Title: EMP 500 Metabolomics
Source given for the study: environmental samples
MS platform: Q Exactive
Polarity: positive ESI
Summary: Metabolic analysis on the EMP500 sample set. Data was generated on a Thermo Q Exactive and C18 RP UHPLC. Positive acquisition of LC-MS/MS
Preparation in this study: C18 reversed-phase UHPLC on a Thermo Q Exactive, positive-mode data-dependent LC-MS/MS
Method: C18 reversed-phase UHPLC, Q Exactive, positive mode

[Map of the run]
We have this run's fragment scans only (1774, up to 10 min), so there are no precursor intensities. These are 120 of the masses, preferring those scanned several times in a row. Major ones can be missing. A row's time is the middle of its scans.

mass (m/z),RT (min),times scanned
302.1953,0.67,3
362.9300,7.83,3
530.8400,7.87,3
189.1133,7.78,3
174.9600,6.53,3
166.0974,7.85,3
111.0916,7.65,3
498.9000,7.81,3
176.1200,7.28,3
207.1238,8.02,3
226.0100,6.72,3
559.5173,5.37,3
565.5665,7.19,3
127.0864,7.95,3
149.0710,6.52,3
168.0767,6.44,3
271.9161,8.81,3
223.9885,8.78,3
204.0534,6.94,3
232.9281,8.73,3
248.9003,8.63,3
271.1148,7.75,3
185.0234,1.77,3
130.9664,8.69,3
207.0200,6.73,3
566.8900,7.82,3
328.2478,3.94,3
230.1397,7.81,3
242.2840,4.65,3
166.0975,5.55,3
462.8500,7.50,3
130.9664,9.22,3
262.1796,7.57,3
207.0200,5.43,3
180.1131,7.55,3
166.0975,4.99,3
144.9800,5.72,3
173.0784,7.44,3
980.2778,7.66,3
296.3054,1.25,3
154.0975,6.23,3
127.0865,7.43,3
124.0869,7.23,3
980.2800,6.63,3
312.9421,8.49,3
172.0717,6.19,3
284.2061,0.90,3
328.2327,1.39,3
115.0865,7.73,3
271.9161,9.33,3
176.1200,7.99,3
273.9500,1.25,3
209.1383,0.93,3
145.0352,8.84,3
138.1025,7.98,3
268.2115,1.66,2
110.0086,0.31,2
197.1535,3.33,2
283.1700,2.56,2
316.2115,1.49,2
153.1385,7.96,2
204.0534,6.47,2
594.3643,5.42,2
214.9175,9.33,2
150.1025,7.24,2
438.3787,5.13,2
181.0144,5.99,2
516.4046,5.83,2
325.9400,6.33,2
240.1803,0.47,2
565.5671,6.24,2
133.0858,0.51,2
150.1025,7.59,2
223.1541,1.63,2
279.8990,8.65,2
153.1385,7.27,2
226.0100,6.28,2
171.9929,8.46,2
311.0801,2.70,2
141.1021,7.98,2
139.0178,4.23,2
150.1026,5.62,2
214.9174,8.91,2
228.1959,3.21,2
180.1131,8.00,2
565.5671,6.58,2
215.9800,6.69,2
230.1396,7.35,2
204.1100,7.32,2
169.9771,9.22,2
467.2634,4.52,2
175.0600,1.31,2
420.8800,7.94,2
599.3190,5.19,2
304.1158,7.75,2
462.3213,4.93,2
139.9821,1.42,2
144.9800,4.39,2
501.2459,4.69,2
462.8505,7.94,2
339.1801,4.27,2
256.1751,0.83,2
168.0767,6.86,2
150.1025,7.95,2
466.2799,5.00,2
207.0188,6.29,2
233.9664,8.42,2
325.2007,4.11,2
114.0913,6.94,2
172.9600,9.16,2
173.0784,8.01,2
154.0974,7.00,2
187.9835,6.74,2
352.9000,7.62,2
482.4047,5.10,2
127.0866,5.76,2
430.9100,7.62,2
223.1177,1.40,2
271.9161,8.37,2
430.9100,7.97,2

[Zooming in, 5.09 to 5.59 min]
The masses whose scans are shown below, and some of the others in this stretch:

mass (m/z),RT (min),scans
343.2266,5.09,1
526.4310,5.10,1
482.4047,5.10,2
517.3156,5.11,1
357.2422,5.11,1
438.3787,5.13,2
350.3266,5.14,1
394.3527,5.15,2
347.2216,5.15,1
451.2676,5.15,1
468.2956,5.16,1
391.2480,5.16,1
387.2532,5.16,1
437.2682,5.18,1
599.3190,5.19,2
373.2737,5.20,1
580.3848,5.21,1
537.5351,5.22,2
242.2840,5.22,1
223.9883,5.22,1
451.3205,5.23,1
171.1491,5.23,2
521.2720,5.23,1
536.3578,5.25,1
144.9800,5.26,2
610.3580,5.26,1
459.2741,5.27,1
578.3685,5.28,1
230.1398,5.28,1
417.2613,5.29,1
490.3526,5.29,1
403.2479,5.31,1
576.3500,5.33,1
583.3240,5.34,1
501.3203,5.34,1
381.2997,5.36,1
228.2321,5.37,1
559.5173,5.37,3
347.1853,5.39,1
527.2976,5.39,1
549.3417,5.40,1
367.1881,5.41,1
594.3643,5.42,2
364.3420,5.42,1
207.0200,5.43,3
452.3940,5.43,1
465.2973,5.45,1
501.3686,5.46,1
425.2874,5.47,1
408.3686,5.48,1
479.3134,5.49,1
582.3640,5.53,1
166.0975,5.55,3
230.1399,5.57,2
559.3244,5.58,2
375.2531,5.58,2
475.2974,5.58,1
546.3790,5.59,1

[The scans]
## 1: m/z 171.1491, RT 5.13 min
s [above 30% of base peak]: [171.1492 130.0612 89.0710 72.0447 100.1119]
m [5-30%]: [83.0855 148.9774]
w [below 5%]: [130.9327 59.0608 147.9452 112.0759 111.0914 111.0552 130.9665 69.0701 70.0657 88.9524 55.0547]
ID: Likely formula C9H18N2O ([M+H]+, ion C9H19N2O+). (p = 0.91).
Peak assignments: 59.0608 C2H7N2+ | 72.0447 C3H6NO+ loss of C6H13N | 83.0855 C6H11+ loss of C3H8N2O | 89.0710 C3H9N2O+ loss of C6H10 | 100.1119 C6H14N+ loss of C3H5NO | 112.0759 C6H10NO+ loss of C3H9N | 171.1492 C9H19N2O+ (precursor)

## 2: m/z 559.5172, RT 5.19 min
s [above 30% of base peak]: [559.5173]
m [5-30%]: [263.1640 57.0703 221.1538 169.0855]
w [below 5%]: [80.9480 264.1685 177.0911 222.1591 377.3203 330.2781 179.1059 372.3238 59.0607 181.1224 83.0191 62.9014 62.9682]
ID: Reads as inorganic or metal-containing ion. This scan alone may not settle the call. (p = 0.78)

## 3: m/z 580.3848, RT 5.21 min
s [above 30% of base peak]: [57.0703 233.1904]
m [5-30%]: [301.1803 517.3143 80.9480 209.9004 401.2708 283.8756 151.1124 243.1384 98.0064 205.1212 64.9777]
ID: Tentative formulas, best first: C32H54NO8+, score 0.79. Under C32H54NO8+: fragment formulas: 517.3143 C30H45O7+, 401.2708 C25H37O4+, 301.1803 C19H25O3+, 243.1384 C16H19O2+, 233.1904 C16H25O+, 151.1124 C10H15O+, 57.0703 C4H9+. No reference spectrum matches.

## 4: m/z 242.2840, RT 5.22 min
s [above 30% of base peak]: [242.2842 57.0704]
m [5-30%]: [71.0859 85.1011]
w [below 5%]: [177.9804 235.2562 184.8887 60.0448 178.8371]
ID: Composition C16H36N+; not identified further. (p = 1.00). Likely class: Organonitrogen compounds.
Peak assignments: 57.0704 C4H9+ | 71.0859 C5H11+ | 85.1011 C6H13+ | 242.2842 C16H36N+ (precursor)

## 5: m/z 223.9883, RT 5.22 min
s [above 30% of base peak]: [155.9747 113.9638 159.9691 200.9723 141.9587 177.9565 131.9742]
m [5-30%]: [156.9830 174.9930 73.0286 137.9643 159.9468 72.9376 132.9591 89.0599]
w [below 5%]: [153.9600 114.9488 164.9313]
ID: Reads as inorganic or metal-containing ion. (p = 0.80)

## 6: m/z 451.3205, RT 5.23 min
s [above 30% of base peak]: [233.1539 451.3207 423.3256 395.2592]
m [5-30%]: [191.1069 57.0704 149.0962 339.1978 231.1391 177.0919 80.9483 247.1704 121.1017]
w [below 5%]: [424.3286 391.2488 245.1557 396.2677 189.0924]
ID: Likely formula C30H42O3 ([M+H]+, ion C30H43O3+). (p = 0.87).
Chance of each structure for C30H42O3 [M+H]+: CC(C)(C)C1=CC(=CC(=O)c2cc(C(C)(C)C)c(O)c(C(C)(C)C)c2)C=C(C(C)(C)C)C1=O (0.39) | CC(C)(C)c1cc2c(c(C(C)(C)C)c1)OC(=O)C2c1cc(C(C)(C)C)c(O)c(C(C)(C)C)c1 (0.06) | CC(C)(C)c1cc2c(c(C(C)(C)C)c1)OC1OC2Oc2c1cc(C(C)(C)C)cc2C(C)(C)C (0.06) | other (0.49)
Peak assignments: 57.0704 C4H9+ | 121.1017 C9H13+ | 149.0962 C10H13O+ | 177.0919 C11H13O2+ | 191.1069 C12H15O2+ | 231.1391 C15H19O2+ | 233.1539 C15H21O2+ | 247.1704 C16H23O2+ | 395.2592 C26H35O3+ loss of C4H8 | 423.3256 C29H43O2+ loss of CO | 451.3207 C30H43O3+ (precursor)

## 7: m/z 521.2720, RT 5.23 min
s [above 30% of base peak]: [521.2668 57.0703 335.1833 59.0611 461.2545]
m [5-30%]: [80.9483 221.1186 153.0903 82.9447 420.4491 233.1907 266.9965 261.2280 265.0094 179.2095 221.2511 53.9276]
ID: Small ions: 59.0611 C2H7N2+, 57.0703 C4H9+. No formula scored well. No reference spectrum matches.

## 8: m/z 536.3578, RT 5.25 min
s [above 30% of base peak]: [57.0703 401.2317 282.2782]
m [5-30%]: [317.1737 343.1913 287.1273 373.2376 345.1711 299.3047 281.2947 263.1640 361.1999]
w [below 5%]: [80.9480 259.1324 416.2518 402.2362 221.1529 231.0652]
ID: Composition C30H50NO7+; not identified further. (p = 0.92).
Peak assignments: 57.0703 C4H9+ | 259.1324 C16H19O3+ | 263.1640 C16H23O3+ | 282.2782 C18H36NO+ | 287.1273 C17H19O4+ | 317.1737 C19H25O4+ | 361.1999 C21H29O5+ | 373.2376 C23H33O4+

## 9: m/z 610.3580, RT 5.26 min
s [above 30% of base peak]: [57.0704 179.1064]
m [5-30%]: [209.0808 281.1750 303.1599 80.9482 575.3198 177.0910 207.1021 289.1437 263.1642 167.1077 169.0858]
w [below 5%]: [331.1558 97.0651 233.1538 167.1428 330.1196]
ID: Likely formula C32H48O10 ([M+NH4]+, ion C32H52NO10+). (p = 0.83).
Peak assignments: 57.0704 C4H9+ | 97.0651 C6H9O+ | 167.1077 C10H15O2+ | 169.0858 C9H13O3+ | 177.0910 C11H13O2+ | 179.1064 C11H15O2+ | 207.1021 C12H15O3+ | 209.0808 C11H13O4+ | 263.1642 C16H23O3+ | 281.1750 C16H25O4+ | 289.1437 C17H21O4+ | 303.1599 C18H23O4+ | 331.1558 C19H23O5+ | 575.3198 C32H47O9+ loss of H2O + NH3

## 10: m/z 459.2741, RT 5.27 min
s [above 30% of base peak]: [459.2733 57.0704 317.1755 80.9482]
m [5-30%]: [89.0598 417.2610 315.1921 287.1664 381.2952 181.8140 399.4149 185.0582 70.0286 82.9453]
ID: Small ions: 89.0598 C4H9O2+, 70.0286 C3H4NO+, 57.0704 C4H9+. Often a marker: 89.0598 (polyethylene glycol unit); isomers are possible. No formula scored well. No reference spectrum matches.

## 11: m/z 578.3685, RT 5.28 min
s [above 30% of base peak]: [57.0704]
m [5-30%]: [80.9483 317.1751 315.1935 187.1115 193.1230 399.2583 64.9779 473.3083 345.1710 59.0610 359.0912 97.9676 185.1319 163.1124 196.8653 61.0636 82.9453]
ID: Likely formula C32H48O8 ([M+NH4]+, ion C32H52NO8+). This scan alone may not settle the call. (p = 0.84).
Peak assignments: 57.0704 C4H9+ | 163.1124 C11H15O+ | 185.1319 C14H17+ | 187.1115 C13H15O+ | 193.1230 C12H17O2+ | 317.1751 C19H25O4+ | 345.1710 C20H25O5+

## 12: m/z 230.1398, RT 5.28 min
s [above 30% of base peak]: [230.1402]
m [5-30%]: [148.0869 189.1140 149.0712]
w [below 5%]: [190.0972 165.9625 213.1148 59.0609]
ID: Composition C12H16N5+; not identified further. (p = 0.94).
Peak assignments: 59.0609 C2H7N2+ | 148.0869 C8H10N3+ loss of C4H6N2 | 189.1140 C10H13N4+ loss of C2H3N | 230.1402 C12H16N5+ (precursor)

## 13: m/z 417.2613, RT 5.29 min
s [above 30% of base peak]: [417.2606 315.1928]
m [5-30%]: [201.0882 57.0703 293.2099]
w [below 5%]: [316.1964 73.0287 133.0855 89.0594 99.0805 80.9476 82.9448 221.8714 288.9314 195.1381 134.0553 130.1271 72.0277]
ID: Best ion formula, uncertain: C23H38NaO5+. (p = 0.68).
Peak assignments: 57.0703 C4H9+ | 73.0287 C3H5O2+ | 99.0805 C6H11O+ | 201.0882 C11H14NaO2+ | 315.1928 C18H28NaO3+ | 417.2606 C23H38NaO5+ (precursor)

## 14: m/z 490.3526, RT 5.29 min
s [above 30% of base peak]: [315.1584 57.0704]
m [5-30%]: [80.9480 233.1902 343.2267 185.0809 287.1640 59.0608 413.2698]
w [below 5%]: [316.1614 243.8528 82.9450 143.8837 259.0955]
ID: Best ion formula, uncertain: C29H48NO5+. Some main peaks are unassigned, so the spectrum may be mixed.

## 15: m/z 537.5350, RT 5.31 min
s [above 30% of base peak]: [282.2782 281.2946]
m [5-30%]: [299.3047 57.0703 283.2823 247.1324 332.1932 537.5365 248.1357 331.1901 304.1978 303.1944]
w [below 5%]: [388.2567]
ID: Tentatively N-[2-(hexadecanoylamino)ethyl]hexadecanamide, CCCCCCCCCCCCCCCC(=O)NCCNC(=O)CCCCCCCCCCCCCCC or a related isomer (C34H68N2O2, [M+H]+). (p = 0.65). Likely class: Fatty Acyls.
Peak assignments: 57.0703 C4H9+ | 281.2946 C18H37N2+ | 282.2782 C18H36NO+ | 299.3047 C18H39N2O+ | 537.5365 C34H69N2O2+ (precursor)

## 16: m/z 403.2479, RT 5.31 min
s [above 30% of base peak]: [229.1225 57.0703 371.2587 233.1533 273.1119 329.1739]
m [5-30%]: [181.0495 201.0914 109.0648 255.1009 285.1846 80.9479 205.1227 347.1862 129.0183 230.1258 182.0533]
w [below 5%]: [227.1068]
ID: Best ion formula, uncertain: C24H35O5+. (p = 0.61).
Peak assignments: 57.0703 C4H9+ | 109.0648 C7H9O+ | 129.0183 C5H5O4+ | 181.0495 C9H9O4+ | 201.0914 C13H13O2+ | 205.1227 C13H17O2+ | 227.1068 C15H15O2+ | 229.1225 C15H17O2+ | 233.1533 C15H21O2+ | 273.1119 C16H17O4+ | 285.1846 C19H25O2+ | 329.1739 C20H25O4+ loss of C4H10O | 347.1862 C20H27O5+ loss of C4H8

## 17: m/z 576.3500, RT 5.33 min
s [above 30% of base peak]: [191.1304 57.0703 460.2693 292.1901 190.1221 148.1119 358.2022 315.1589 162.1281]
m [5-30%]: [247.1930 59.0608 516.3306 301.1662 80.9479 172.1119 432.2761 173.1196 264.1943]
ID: Neutral losses: C2H4O2 to 516.3306. Small ions: 172.1119 C12H14N+, 162.1281 C11H16N+, 148.1119 C10H14N+, 59.0608 C2H7N2+, 57.0703 C4H9+. No formula scored well. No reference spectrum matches.

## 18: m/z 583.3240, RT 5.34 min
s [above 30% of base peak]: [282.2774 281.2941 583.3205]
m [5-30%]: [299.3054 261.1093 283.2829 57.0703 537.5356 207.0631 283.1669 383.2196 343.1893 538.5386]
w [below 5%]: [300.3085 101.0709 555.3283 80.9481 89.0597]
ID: Appears at about the same time as scan 11, and together they fit one molecule, C32H48O8, as [M+NH4]+ there and [M+Na]+ here. That would make the ion C32H48NaO8+.

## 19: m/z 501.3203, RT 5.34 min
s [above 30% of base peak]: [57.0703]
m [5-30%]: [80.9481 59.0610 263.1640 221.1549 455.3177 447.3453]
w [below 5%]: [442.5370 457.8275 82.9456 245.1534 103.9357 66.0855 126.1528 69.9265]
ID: Best ion formula, uncertain: C30H45O6+. (p = 0.56).
Peak assignments: 57.0703 C4H9+ | 263.1640 C16H23O3+ | 455.3177 C29H43O4+ loss of CH2O2

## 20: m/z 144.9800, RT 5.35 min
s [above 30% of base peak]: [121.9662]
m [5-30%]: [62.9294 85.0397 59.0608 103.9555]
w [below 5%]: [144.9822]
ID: Reads as inorganic or metal-containing ion. This scan alone may not settle the call. (p = 0.78)

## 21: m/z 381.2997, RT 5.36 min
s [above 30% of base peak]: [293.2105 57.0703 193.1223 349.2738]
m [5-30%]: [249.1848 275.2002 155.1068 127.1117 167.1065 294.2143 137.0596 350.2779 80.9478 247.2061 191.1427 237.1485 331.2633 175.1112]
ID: Likely formula C23H40O4 ([M+H]+, ion C23H41O4+). (p = 0.86).
Peak assignments: 57.0703 C4H9+ | 127.1117 C8H15O+ | 137.0596 C8H9O2+ | 155.1068 C9H15O2+ | 167.1065 C10H15O2+ | 175.1112 C12H15O+ | 191.1427 C13H19O+ | 193.1223 C12H17O2+ | 237.1485 C14H21O3+ | 247.2061 C17H27O+ | 249.1848 C16H25O2+ | 293.2105 C18H29O3+ loss of C5H12O | 331.2633 C22H35O2+ | 349.2738 C22H37O3+ loss of CH4O

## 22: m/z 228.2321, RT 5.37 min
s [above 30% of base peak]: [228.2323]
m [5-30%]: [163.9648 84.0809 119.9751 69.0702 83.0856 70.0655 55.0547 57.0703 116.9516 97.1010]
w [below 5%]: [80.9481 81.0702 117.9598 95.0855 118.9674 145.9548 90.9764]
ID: Likely formula C14H29NO ([M+H]+, ion C14H30NO+). (p = 0.88).
Peak assignments: 55.0547 C4H7+ | 57.0703 C4H9+ | 69.0702 C5H9+ | 70.0655 C4H8N+ | 81.0702 C6H9+ | 83.0856 C6H11+ | 84.0809 C5H10N+ | 95.0855 C7H11+ | 97.1010 C7H13+ | 228.2323 C14H30NO+ (precursor)

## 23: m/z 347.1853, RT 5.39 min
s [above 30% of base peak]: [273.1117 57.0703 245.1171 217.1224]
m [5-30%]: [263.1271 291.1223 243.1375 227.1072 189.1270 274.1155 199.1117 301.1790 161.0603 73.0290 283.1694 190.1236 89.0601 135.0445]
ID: Composition C20H27O5+; not identified further. (p = 1.00).
Peak assignments: 57.0703 C4H9+ | 73.0290 C3H5O2+ | 135.0445 C8H7O2+ | 161.0603 C10H9O2+ | 189.1270 C13H17O+ | 199.1117 C14H15O+ | 217.1224 C14H17O2+ | 227.1072 C15H15O2+ | 243.1375 C16H19O2+ | 245.1171 C15H17O3+ | 263.1271 C15H19O4+ loss of C5H8O | 273.1117 C16H17O4+ loss of C4H10O | 283.1694 C19H23O2+ loss of CH2O2 + H2O | 291.1223 C16H19O5+ loss of C4H8 | 301.1790 C19H25O3+ loss of CH2O2

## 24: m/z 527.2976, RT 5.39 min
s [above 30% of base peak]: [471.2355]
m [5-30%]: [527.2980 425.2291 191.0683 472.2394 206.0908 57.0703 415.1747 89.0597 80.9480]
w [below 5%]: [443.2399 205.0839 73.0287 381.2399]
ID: Likely formula C29H44O7 ([M+Na]+, ion C29H44NaO7+). (p = 0.90).
Peak assignments: 57.0703 C4H9+ | 73.0287 C3H5O2+ | 191.0683 C9H12NaO3+ | 205.0839 C10H14NaO3+ | 415.1747 C21H28NaO7+ | 425.2291 C24H34NaO5+ | 443.2399 C24H36NaO6+ loss of C5H8O | 471.2355 C25H36NaO7+ loss of C4H8 | 527.2980 C29H44NaO7+ (precursor)

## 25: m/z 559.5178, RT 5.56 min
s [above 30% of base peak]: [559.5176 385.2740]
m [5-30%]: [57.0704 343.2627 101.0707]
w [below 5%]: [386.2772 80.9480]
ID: Composition C34H68N2NaO2+; not identified further. Another ion of the same compound would help confirm this.

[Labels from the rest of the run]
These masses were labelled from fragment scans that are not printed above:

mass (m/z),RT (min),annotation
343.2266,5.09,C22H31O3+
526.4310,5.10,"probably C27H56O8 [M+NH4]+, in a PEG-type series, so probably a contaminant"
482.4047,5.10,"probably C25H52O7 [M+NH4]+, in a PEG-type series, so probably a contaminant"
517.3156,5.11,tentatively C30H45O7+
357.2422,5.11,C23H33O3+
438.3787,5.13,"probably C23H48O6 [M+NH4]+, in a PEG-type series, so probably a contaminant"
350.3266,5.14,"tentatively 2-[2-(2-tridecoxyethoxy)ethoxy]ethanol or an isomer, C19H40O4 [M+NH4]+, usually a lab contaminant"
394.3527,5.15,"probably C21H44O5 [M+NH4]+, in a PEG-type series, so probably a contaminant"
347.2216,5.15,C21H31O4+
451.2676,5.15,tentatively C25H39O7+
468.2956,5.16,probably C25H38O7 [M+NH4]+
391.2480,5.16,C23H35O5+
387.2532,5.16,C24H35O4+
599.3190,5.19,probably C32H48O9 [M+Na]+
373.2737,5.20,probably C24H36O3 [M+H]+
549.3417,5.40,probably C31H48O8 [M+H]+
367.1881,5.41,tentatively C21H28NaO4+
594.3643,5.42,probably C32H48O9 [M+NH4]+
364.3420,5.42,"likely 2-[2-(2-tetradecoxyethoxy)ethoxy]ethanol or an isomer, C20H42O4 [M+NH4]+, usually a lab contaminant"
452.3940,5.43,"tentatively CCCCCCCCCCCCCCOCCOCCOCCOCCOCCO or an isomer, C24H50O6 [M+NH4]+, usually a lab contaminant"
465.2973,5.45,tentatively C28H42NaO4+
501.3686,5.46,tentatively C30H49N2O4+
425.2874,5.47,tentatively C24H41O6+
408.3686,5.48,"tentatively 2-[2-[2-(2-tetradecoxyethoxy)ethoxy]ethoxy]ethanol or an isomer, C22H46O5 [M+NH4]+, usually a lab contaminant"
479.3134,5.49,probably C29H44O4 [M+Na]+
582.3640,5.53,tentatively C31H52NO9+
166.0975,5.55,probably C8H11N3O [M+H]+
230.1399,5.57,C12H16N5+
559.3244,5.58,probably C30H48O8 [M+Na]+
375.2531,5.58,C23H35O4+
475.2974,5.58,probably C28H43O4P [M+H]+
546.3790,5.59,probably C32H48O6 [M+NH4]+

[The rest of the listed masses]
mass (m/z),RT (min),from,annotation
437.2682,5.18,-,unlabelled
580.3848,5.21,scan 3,unlabelled
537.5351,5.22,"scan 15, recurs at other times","tentatively N-[2-(hexadecanoylamino)ethyl]hexadecanamide or an isomer, C34H68N2O2 [M+H]+, usually a lab contaminant (perhaps background, or a peak's tail)"
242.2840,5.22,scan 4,C16H36N+
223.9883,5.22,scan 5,probably an inorganic or metal-containing ion
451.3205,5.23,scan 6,probably C30H42O3 [M+H]+
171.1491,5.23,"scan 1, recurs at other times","probably C9H18N2O [M+H]+ (perhaps background, or a peak's tail)"
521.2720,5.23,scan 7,unlabelled
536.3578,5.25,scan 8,C30H50NO7+
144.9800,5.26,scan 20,probably an inorganic or metal-containing ion
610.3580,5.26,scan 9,probably C32H48O10 [M+NH4]+
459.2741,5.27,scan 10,unlabelled
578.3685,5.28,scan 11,probably C32H48O8 [M+NH4]+
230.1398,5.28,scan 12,C12H16N5+
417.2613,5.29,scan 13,tentatively C23H38NaO5+
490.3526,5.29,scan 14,tentatively C29H48NO5+ (the spectrum may be mixed)
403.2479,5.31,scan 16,tentatively C24H35O5+
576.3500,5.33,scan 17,unlabelled
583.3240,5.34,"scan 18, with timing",probably [M+Na]+ of the molecule that gives 578.3685 (C32H48O8)
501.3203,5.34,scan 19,tentatively C30H45O6+
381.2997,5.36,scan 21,probably C23H40O4 [M+H]+
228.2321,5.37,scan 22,probably C14H29NO [M+H]+
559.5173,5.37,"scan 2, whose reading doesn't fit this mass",unlabelled
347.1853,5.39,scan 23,C20H27O5+
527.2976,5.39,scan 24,probably C29H44O7 [M+Na]+
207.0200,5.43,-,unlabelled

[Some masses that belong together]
- At 5.28 min, 2 masses probably come from one molecule, C32H48O8: 578.3685 [M+NH4]+ and 583.3240 [M+Na]+.